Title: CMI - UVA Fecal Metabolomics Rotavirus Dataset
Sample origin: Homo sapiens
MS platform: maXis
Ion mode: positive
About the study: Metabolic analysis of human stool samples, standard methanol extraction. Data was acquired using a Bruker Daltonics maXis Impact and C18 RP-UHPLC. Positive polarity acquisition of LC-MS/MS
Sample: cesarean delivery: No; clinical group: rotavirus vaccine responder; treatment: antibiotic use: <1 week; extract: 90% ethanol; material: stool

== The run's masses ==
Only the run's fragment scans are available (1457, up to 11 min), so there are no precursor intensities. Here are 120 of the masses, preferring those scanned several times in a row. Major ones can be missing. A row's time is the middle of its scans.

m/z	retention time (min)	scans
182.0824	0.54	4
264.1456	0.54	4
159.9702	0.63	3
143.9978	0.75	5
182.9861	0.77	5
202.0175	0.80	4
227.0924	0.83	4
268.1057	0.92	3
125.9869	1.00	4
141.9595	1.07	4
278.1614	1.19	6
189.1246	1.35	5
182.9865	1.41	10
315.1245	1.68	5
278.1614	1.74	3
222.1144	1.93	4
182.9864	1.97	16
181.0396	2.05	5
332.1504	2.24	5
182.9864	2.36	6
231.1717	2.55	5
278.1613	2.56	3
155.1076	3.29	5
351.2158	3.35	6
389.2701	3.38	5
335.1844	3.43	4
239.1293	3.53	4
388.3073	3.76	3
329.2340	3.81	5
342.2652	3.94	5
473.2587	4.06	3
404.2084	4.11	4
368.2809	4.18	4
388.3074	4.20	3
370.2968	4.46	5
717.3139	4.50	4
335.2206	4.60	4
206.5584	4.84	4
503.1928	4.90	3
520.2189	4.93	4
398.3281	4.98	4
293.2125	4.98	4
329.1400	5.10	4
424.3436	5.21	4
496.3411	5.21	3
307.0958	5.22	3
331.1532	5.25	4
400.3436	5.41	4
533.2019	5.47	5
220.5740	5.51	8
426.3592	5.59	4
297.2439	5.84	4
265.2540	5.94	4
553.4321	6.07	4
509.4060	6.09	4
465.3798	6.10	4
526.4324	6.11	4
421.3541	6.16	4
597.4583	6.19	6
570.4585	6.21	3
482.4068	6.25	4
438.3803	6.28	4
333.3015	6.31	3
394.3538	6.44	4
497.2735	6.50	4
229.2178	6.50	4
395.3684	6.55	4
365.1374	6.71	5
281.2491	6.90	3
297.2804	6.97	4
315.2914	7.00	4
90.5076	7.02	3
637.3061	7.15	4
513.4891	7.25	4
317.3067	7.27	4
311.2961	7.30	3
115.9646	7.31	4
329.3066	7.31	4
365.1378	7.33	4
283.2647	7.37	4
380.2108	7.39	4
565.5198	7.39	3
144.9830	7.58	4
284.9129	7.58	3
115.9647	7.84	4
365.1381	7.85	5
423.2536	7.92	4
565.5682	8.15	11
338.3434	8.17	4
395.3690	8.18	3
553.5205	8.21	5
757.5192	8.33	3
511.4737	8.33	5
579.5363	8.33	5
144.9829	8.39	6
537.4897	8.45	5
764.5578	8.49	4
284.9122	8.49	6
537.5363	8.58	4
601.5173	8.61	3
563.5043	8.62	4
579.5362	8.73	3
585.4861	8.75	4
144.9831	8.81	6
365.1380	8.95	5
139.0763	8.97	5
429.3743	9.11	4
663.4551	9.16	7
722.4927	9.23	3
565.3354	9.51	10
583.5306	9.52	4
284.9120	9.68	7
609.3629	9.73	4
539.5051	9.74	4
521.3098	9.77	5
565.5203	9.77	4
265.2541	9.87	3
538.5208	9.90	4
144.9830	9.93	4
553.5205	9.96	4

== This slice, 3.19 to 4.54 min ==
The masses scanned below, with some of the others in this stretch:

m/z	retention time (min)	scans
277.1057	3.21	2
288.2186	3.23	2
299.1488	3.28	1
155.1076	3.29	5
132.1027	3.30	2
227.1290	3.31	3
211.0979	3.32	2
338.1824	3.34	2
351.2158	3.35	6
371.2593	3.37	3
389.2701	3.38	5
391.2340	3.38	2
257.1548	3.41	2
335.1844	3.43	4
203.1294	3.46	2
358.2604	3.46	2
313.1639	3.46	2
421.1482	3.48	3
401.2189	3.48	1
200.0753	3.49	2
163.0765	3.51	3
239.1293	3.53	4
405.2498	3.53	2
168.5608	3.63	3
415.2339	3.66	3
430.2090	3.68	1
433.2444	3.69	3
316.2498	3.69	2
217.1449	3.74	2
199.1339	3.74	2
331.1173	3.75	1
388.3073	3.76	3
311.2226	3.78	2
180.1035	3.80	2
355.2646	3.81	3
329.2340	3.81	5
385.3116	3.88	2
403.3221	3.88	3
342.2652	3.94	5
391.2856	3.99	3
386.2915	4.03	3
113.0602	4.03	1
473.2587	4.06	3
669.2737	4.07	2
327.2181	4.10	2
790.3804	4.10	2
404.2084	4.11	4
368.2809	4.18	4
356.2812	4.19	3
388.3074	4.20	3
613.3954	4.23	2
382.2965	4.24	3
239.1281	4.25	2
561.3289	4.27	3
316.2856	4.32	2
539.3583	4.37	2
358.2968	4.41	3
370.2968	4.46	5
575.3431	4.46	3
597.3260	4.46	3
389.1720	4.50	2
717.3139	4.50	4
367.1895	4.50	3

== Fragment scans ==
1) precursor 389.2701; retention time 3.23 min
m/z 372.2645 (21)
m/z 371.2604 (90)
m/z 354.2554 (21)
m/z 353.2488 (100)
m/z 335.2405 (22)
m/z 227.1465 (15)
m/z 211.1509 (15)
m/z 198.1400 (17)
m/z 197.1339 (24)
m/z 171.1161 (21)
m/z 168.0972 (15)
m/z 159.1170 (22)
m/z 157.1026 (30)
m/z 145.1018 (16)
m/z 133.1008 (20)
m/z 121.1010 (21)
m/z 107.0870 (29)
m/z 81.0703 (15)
The ion is C24H37O4+. (p = 1.00).
Peak assignments:
  371.2604: C24H35O3+ loss of H2O
  354.2554: C24H34O2+•
  353.2488: C24H33O2+ loss of 2 H2O
  335.2405: C24H31O+ loss of 3 H2O
  198.1400: C15H18+•
  197.1339: C15H17+ loss of C9H20O4
  159.1170: C12H15+
  157.1026: C12H13+
  145.1018: C11H13+
  133.1008: C10H13+
  121.1010: C9H13+
  107.0870: C8H11+
  81.0703: C6H9+

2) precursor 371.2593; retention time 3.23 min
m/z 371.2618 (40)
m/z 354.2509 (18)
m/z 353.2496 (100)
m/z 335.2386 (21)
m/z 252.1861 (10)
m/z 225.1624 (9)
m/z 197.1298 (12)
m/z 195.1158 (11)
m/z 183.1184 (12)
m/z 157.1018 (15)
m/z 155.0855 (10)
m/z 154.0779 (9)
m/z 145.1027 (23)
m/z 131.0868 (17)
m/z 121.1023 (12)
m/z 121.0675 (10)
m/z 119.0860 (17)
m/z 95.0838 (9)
The ion is C24H35O3+. (p = 0.99).
Peak assignments:
  371.2618: precursor
  353.2496: C24H33O2+ loss of H2O
  335.2386: C24H31O+ loss of 2 H2O
  183.1184: C14H15+ loss of C10H20O3
  157.1018: C12H13+
  155.0855: C12H11+
  145.1027: C11H13+
  131.0868: C10H11+
  121.1023: C9H13+
  119.0860: C9H11+

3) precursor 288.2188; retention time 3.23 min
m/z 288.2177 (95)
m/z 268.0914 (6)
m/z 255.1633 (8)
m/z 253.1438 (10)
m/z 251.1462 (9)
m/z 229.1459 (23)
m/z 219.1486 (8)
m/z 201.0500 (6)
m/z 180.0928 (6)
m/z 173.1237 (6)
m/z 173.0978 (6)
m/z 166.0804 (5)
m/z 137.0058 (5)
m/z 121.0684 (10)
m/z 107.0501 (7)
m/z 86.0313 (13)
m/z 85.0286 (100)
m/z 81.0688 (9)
The ion is C15H30NO4+. (p = 0.99).
Peak assignments:
  288.2177: precursor
  229.1459: C12H21O4+ loss of C3H9N
  107.0501: C7H7O+
  85.0286: C4H5O2+

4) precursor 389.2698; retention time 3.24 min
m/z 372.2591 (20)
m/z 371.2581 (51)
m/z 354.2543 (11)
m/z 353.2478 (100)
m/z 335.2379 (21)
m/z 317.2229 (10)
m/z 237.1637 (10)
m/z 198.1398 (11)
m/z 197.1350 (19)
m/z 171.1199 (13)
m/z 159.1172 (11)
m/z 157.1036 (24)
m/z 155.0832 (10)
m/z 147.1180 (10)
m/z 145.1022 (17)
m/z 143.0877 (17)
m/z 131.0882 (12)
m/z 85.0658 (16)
The ion is C24H37O4+. (p = 1.00).
Peak assignments:
  371.2581: C24H35O3+ loss of H2O
  353.2478: C24H33O2+ loss of 2 H2O
  335.2379: C24H31O+ loss of 3 H2O
  198.1398: C15H18+•
  197.1350: C15H17+ loss of C9H20O4
  159.1172: C12H15+
  147.1180: C11H15+
  145.1022: C11H13+
  85.0658: C5H9O+
Candidates for C24H38O5 [M+H-H2O]+, with the chance of each:
  3-Dehydrocholic acid, CC(CCC(=O)O)C1CCC2C3C(O)CC4CC(=O)CCC4(C)C3CC(O)C12C (0.11)
  none of these (0.89)

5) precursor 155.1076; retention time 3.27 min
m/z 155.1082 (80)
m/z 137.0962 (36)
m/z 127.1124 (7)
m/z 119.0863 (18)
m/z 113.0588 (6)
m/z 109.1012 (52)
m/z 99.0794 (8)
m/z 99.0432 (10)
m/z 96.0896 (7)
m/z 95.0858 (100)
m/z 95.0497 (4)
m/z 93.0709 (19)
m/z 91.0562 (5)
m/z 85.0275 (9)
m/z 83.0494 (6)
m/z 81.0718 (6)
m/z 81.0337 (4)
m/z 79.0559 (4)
The ion is C9H15O2+. (p = 1.00).
Peak assignments:
  155.1082: precursor
  137.0962: C9H13O+ loss of H2O
  127.1124: C8H15O+ loss of CO
  119.0863: C9H11+ loss of 2 H2O
  109.1012: C8H13+ loss of CH2O2
  95.0858: C7H11+ loss of C2H4O2
  93.0709: C7H9+ loss of C2H6O2
  83.0494: C5H7O+ loss of C4H8O

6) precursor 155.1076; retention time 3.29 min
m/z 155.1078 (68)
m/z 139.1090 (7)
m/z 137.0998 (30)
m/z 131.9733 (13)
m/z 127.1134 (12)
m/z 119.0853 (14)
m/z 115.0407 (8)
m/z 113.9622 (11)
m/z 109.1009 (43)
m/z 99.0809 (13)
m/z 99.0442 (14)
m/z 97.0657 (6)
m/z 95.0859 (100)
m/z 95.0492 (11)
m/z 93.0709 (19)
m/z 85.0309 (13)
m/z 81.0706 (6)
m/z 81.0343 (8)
C9H15O2+; most likely C9H14O2 as [M+H]+. No structure assigned. (p = 0.89).
Peak assignments:
  155.1078: precursor
  127.1134: C8H15O+ loss of CO
  119.0853: C9H11+ loss of 2 H2O
  109.1009: C8H13+ loss of CH2O2
  99.0809: C6H11O+ loss of C3H4O
  99.0442: C5H7O2+ loss of C4H8
  97.0657: C6H9O+ loss of C3H6O
  95.0859: C7H11+ loss of C2H4O2
  95.0492: C6H7O+ loss of C3H8O
  93.0709: C7H9+ loss of C2H6O2
  81.0706: C6H9+ loss of C3H6O2
  81.0343: C5H5O+ loss of C4H10O
Candidates for C9H14O2 [M+H]+, with the chance of each:
  5-pent-1-enyloxolan-2-one, CCCC=CC1CCC(=O)O1 (0.14)
  5-(3-methylbut-1-enyl)oxolan-2-one, CC(C)C=CC1CCC(=O)O1 (0.04)
  none of these (0.82)

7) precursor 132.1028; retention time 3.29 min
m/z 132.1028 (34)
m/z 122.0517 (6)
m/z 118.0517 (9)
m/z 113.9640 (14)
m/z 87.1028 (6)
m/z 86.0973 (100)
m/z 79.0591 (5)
C6H14NO2+; most likely C6H13NO2 as [M+H]+. No structure assigned. (p = 0.98). Class: Carboxylic acids and derivatives.
Peak assignments:
  132.1028: precursor
  86.0973: C5H12N+ loss of CH2O2
Candidates for C6H13NO2 [M+H]+, with the chance of each:
  Leucine, CC(C)CC(N)C(=O)O (0.29)
  Isoleucine, CCC(C)C(N)C(=O)O (0.06)
  none of these (0.65)

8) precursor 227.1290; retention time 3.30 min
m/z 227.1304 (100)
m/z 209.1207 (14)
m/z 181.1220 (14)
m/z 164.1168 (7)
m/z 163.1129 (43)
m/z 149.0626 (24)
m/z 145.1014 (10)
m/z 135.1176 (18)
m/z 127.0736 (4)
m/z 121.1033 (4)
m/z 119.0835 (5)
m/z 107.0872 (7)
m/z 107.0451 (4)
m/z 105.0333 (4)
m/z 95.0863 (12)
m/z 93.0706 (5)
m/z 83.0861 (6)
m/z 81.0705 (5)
C12H19O4+; most likely C12H18O4 as [M+H]+. No structure assigned. (p = 0.91).
Peak assignments:
  227.1304: precursor
  181.1220: C11H17O2+ loss of CH2O2
  163.1129: C11H15O+ loss of CH2O2 + H2O
  145.1014: C11H13+
  135.1176: C10H15+ loss of C2H4O4
  107.0872: C8H11+ loss of C4H8O4
  105.0333: C7H5O+
  95.0863: C7H11+ loss of C5H8O4
  93.0706: C7H9+ loss of C5H10O4
  83.0861: C6H11+ loss of C6H8O4
  81.0705: C6H9+ loss of C6H10O4

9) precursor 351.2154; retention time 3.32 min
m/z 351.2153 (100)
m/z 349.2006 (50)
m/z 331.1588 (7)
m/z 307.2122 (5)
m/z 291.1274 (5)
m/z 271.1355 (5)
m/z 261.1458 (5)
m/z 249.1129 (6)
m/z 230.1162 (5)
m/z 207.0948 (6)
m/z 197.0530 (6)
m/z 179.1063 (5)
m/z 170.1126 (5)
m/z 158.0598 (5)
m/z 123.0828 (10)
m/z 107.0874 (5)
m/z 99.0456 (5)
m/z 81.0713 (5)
Ion formula probably C18H32NaO5+. This scan alone may not settle the call.

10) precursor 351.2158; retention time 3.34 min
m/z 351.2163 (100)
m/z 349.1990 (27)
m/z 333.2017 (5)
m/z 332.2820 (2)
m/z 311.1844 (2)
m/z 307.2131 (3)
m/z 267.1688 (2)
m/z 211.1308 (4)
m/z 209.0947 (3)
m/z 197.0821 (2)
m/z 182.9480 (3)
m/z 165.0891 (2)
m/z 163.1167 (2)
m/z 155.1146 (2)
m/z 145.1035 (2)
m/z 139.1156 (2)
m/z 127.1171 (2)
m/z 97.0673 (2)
Ion formula probably C18H32NaO5+. This scan alone may not settle the call.

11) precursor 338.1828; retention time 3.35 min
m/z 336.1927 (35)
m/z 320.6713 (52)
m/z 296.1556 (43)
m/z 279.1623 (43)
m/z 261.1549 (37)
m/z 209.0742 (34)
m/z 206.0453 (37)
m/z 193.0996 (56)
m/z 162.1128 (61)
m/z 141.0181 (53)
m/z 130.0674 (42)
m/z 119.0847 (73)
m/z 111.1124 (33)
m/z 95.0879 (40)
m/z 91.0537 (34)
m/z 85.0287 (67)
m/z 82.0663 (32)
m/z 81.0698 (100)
Low-mass fragments fit 85.0287 C4H5O2+, 82.0663 C5H8N+, 81.0698 C6H9+.

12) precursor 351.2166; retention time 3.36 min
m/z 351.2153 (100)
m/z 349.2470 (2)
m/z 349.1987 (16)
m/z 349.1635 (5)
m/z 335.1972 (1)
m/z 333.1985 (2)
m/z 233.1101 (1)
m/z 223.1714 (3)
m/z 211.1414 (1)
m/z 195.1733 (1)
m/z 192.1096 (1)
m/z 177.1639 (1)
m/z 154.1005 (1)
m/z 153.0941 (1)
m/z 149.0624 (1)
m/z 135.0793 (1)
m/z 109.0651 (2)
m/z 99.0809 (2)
Ion formula probably C18H32NaO5+. This scan alone may not settle the call.

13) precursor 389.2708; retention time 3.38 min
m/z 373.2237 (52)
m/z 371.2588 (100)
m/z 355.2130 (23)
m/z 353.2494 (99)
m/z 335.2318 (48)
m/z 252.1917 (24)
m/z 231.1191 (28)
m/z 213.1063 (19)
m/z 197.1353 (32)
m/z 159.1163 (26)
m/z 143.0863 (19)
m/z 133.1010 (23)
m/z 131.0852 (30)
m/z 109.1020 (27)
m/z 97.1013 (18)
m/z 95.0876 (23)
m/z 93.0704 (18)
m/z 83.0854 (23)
The ion is C24H37O4+.

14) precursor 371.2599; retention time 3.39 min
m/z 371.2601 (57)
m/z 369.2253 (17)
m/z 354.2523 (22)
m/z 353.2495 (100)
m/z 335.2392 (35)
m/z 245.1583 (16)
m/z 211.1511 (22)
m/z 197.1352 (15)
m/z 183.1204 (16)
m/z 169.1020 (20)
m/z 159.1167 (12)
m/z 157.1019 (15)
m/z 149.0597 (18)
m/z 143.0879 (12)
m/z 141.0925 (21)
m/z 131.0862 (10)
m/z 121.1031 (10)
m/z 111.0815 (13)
C24H35O3+; most likely C24H38O5 as [M+H-2H2O]+. No structure assigned. (p = 0.85).
Peak assignments:
  371.2601: precursor
  353.2495: C24H33O2+ loss of H2O
  335.2392: C24H31O+ loss of 2 H2O
  169.1020: C13H13+
  159.1167: C12H15+
  157.1019: C12H13+
  149.0597: C9H9O2+
  141.0925: C8H13O2+
  131.0862: C10H11+
  111.0815: C7H11O+
Candidates for C24H38O5 [M+H-2H2O]+, with the chance of each:
  7-Ketodeoxycholic acid, CC(CCC(=O)O)C1CCC2C3C(=O)CC4CC(O)CCC4(C)C3CC(O)C12C (0.12)
  none of these (0.88)

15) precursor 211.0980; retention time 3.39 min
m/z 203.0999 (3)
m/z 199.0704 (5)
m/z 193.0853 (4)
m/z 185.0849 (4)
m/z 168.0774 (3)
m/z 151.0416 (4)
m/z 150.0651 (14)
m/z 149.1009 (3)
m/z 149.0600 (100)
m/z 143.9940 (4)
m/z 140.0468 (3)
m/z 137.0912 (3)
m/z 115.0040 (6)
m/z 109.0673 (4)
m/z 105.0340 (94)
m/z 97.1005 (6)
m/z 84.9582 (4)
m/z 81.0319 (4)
The ion is C11H15O4+. This scan alone may not settle the call. (p = 0.92).
Peak assignments:
  149.0600: C9H9O2+ loss of C2H6O2
  115.0040: C4H3O4+ loss of C7H12
  105.0340: C7H5O+ loss of C4H10O3
  97.1005: C7H13+ loss of C4H2O4
Candidates for C11H14O4 [M+H]+, with the chance of each:
  2-(2-Hydroxyethoxy)ethyl benzoate, O=C(OCCOCCO)c1ccccc1 (0.11)
  none of these (0.89)

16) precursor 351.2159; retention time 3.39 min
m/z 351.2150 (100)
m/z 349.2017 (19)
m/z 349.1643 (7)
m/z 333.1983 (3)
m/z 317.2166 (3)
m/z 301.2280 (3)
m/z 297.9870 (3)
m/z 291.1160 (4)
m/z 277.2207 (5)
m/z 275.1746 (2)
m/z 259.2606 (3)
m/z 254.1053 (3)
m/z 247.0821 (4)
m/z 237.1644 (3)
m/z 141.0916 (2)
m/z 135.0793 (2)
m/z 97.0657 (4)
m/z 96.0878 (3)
Ion formula probably C18H32NaO5+. This scan alone may not settle the call.

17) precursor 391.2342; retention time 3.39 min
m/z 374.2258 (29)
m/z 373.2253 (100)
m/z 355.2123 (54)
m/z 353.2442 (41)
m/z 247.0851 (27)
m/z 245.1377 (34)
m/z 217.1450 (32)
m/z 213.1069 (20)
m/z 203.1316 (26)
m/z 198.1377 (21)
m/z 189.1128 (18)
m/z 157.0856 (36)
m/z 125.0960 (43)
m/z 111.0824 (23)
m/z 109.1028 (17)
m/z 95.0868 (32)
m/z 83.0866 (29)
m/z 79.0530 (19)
Ion formula probably C19H35O8+. This scan alone may not settle the call.

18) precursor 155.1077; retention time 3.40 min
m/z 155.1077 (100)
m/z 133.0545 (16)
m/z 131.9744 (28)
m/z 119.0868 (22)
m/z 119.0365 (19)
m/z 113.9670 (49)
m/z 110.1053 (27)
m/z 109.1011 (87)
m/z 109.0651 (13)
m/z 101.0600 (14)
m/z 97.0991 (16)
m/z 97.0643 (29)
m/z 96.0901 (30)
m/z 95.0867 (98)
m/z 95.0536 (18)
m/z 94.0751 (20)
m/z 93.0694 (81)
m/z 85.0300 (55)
C9H15O2+; most likely C9H14O2 as [M+H]+. No structure assigned. (p = 0.86).
Peak assignments:
  155.1077: precursor
  119.0868: C9H11+ loss of 2 H2O
  109.1011: C8H13+ loss of CH2O2
  109.0651: C7H9O+ loss of C2H6O
  101.0600: C5H9O2+ loss of C4H6
  97.0643: C6H9O+ loss of C3H6O
  95.0867: C7H11+ loss of C2H4O2
  93.0694: C7H9+ loss of C2H6O2
  85.0300: C4H5O2+ loss of C5H10
Candidates for C9H14O2 [M+H]+, with the chance of each:
  5-pent-1-enyloxolan-2-one, CCCC=CC1CCC(=O)O1 (0.07)
  5-(3-methylbut-1-enyl)oxolan-2-one, CC(C)C=CC1CCC(=O)O1 (0.04)
  none of these (0.89)

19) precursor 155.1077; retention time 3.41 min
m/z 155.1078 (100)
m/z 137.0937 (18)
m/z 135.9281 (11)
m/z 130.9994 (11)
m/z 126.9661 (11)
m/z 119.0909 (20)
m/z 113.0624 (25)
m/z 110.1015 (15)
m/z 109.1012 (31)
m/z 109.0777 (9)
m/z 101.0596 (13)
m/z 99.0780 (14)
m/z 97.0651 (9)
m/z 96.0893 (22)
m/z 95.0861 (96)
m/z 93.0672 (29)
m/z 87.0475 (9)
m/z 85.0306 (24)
The ion is C9H15O2+.

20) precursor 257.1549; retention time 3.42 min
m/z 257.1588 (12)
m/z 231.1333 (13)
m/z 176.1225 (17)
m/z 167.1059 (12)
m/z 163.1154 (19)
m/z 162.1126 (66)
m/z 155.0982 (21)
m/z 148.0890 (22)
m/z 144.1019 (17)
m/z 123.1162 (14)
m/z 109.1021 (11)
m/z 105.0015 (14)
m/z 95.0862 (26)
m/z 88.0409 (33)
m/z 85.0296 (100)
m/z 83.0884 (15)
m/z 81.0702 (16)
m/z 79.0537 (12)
Ion formula probably C17H21O2+. This scan alone may not settle the call.

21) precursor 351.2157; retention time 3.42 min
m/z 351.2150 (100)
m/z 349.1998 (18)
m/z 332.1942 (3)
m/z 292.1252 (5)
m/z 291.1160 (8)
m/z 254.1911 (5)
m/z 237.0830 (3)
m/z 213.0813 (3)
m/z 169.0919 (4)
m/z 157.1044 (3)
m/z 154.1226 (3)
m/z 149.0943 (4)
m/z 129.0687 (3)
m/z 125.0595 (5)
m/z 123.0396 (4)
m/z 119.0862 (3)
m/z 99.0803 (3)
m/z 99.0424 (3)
Ion formula probably C18H32NaO5+. This scan alone may not settle the call.

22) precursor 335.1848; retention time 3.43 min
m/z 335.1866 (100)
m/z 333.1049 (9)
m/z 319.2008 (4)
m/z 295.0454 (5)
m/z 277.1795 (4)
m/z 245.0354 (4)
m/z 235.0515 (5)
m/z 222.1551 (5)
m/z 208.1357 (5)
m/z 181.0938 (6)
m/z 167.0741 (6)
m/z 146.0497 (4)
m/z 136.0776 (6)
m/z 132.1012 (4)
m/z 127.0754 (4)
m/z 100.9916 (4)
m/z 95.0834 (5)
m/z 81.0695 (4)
Ion formula probably C17H28NaO5+. Another ion of the same compound would help confirm this.

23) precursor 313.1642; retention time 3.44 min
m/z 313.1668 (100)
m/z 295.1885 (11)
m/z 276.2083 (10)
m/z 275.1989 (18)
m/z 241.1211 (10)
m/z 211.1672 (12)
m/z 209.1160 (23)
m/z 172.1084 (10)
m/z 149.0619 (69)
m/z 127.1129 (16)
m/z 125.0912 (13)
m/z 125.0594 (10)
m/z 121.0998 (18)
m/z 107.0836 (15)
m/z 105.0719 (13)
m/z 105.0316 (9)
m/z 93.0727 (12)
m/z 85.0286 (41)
Low-mass fragments fit 85.0286 C4H5O2+.

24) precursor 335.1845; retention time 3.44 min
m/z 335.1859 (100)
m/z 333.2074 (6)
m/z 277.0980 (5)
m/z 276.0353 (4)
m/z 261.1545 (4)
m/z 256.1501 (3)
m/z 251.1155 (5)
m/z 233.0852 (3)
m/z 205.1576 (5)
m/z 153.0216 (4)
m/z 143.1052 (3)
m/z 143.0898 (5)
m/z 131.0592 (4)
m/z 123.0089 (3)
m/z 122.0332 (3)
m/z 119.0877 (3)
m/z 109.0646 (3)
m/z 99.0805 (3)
Ion formula probably C17H28NaO5+. Another ion of the same compound would help confirm this.

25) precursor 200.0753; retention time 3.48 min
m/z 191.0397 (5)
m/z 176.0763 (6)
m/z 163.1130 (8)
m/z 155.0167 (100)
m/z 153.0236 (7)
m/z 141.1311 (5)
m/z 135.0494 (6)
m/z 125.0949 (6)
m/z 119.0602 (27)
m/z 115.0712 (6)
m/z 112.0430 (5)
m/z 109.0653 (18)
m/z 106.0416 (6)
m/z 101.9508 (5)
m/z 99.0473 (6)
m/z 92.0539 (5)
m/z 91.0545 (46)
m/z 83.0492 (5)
The ion is C9H14NO2S+. This scan alone may not settle the call. (p = 0.98).
Peak assignments:
  155.0167: C7H7O2S+ loss of C2H7N
  109.0653: C7H9O+ loss of C2H5NOS
  92.0539: C3H10NS+ loss of C6H4O2
  91.0545: C7H7+ loss of C2H7NO2S
  83.0492: C5H7O+ loss of C4H7NOS

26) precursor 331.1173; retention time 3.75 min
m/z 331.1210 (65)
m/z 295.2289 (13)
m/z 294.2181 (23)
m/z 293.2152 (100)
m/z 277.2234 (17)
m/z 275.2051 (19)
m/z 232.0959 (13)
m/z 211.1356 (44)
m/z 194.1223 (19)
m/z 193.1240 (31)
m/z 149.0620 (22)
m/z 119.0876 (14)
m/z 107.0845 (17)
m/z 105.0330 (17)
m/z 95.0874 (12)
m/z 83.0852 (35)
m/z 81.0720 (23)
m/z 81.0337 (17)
Low-mass fragments fit 83.0852 C6H11+.

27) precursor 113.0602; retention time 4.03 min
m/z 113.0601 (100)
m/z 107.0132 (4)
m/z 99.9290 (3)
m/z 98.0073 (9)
C6H9O2+; most likely C6H8O2 as [M+H]+. No structure assigned.

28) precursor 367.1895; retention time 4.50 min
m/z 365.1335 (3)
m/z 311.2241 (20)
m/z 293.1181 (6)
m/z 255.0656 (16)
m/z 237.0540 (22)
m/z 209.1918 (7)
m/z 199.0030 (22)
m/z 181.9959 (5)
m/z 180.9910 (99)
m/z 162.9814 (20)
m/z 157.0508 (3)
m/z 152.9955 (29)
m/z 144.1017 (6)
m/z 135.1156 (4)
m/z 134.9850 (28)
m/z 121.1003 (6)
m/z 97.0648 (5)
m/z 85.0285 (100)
C16H32O7P+; most likely C16H31O7P as [M+H]+. No structure assigned. (p = 0.74).
Peak assignments:
  293.1181: C12H22O6P+ loss of C4H10O
  255.0656: C8H16O7P+ loss of C8H16
  237.0540: C8H14O6P+ loss of C8H18O
  209.1918: C14H25O+ loss of C2H7O6P
  180.9910: C4H6O6P+ loss of C12H26O
  152.9955: C3H6O5P+
  134.9850: C3H4O4P+
  97.0648: C6H9O+
  85.0285: C4H5O2+

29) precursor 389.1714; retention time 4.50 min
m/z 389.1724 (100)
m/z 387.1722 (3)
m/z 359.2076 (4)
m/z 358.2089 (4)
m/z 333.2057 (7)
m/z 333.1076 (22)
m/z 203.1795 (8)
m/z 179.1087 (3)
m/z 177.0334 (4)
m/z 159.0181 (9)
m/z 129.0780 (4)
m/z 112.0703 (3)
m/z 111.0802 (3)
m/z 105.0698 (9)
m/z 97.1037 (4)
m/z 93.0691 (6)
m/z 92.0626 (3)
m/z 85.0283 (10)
Comes out with scan 28, and the two masses fit one molecule, C16H31O7P, as [M+H]+ there and [M+Na]+ here. The ion is then C16H31NaO7P+.
Peak assignments:
  389.1724: precursor
  333.1076: C12H23NaO7P+ loss of C4H8
  179.1087: C11H15O2+
  159.0181: C4H9NaO3P+
  111.0802: C7H11O+
  105.0698: C8H9+
  92.0626: C7H8+•
  85.0283: C4H5O2+

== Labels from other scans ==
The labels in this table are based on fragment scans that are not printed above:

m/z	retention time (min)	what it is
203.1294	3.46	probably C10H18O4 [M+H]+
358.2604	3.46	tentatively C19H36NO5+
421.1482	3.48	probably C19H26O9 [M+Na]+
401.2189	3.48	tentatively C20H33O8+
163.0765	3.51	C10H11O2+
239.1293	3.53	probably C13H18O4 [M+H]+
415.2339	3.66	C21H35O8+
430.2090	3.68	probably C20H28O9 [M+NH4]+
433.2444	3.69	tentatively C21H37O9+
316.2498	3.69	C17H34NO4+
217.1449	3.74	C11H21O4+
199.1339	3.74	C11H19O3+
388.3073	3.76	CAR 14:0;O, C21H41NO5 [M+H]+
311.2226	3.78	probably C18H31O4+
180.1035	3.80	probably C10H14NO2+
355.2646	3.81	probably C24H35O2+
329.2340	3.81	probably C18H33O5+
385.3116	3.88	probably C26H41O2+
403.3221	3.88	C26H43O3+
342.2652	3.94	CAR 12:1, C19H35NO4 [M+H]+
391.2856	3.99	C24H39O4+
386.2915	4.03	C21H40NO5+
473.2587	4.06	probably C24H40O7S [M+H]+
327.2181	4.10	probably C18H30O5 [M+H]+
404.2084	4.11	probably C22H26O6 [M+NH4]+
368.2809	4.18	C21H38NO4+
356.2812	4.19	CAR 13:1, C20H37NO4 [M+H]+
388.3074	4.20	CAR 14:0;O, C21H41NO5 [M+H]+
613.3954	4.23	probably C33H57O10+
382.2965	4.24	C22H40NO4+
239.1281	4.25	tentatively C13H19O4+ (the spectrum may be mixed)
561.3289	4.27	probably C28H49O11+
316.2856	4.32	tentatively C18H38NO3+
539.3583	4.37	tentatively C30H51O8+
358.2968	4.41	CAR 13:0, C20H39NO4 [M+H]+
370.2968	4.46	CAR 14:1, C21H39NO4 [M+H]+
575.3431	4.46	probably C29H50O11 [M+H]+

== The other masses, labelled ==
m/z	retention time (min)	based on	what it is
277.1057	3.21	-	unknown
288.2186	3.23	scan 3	C15H30NO4+
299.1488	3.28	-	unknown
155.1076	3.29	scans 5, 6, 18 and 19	probably C9H14O2 [M+H]+
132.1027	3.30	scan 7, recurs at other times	probably C6H13NO2 [M+H]+ (perhaps background, or a peak's tail)
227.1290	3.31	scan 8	probably C12H18O4 [M+H]+
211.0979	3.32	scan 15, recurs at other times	probably C11H15O4+ (perhaps background, or a peak's tail)
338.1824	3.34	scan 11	unknown
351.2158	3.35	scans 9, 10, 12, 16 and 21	tentatively C18H32NaO5+
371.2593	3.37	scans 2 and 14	probably C24H38O5 [M+H-2H2O]+
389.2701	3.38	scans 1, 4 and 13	C24H37O4+
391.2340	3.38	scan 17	tentatively C19H35O8+
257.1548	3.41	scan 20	tentatively C17H21O2+
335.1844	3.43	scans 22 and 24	tentatively C17H28NaO5+
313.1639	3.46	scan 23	unknown
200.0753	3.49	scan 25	probably C9H14NO2S+
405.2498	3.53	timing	probably [2M+H]+ of the molecule that gives 203.1294 (C10H18O4)
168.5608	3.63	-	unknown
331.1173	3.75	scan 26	unknown
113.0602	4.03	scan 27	probably C6H8O2 [M+H]+
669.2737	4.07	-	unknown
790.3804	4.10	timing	probably [2M+NH4]+ of the molecule that gives 404.2084 (C22H26O6)
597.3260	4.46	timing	probably [M+Na]+ of the molecule that gives 575.3431 (C29H50O11)
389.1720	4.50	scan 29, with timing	probably [M+Na]+ of the molecule that gives 367.1895 (C16H31O7P)
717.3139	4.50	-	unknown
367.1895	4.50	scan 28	probably C16H31O7P [M+H]+

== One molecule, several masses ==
- At 3.46 min, 2 masses probably come from one molecule, C10H18O4: 203.1294 [M+H]+ and 405.2498 [2M+H]+.
- At 4.11 min, 2 masses probably come from one molecule, C22H26O6: 404.2084 [M+NH4]+ and 790.3804 [2M+NH4]+.
- At 4.46 min, 2 masses probably come from one molecule, C29H50O11: 575.3431 [M+H]+ and 597.3260 [M+Na]+.
- At 4.50 min, 2 masses probably come from one molecule, C16H31O7P: 367.1895 [M+H]+ and 389.1720 [M+Na]+.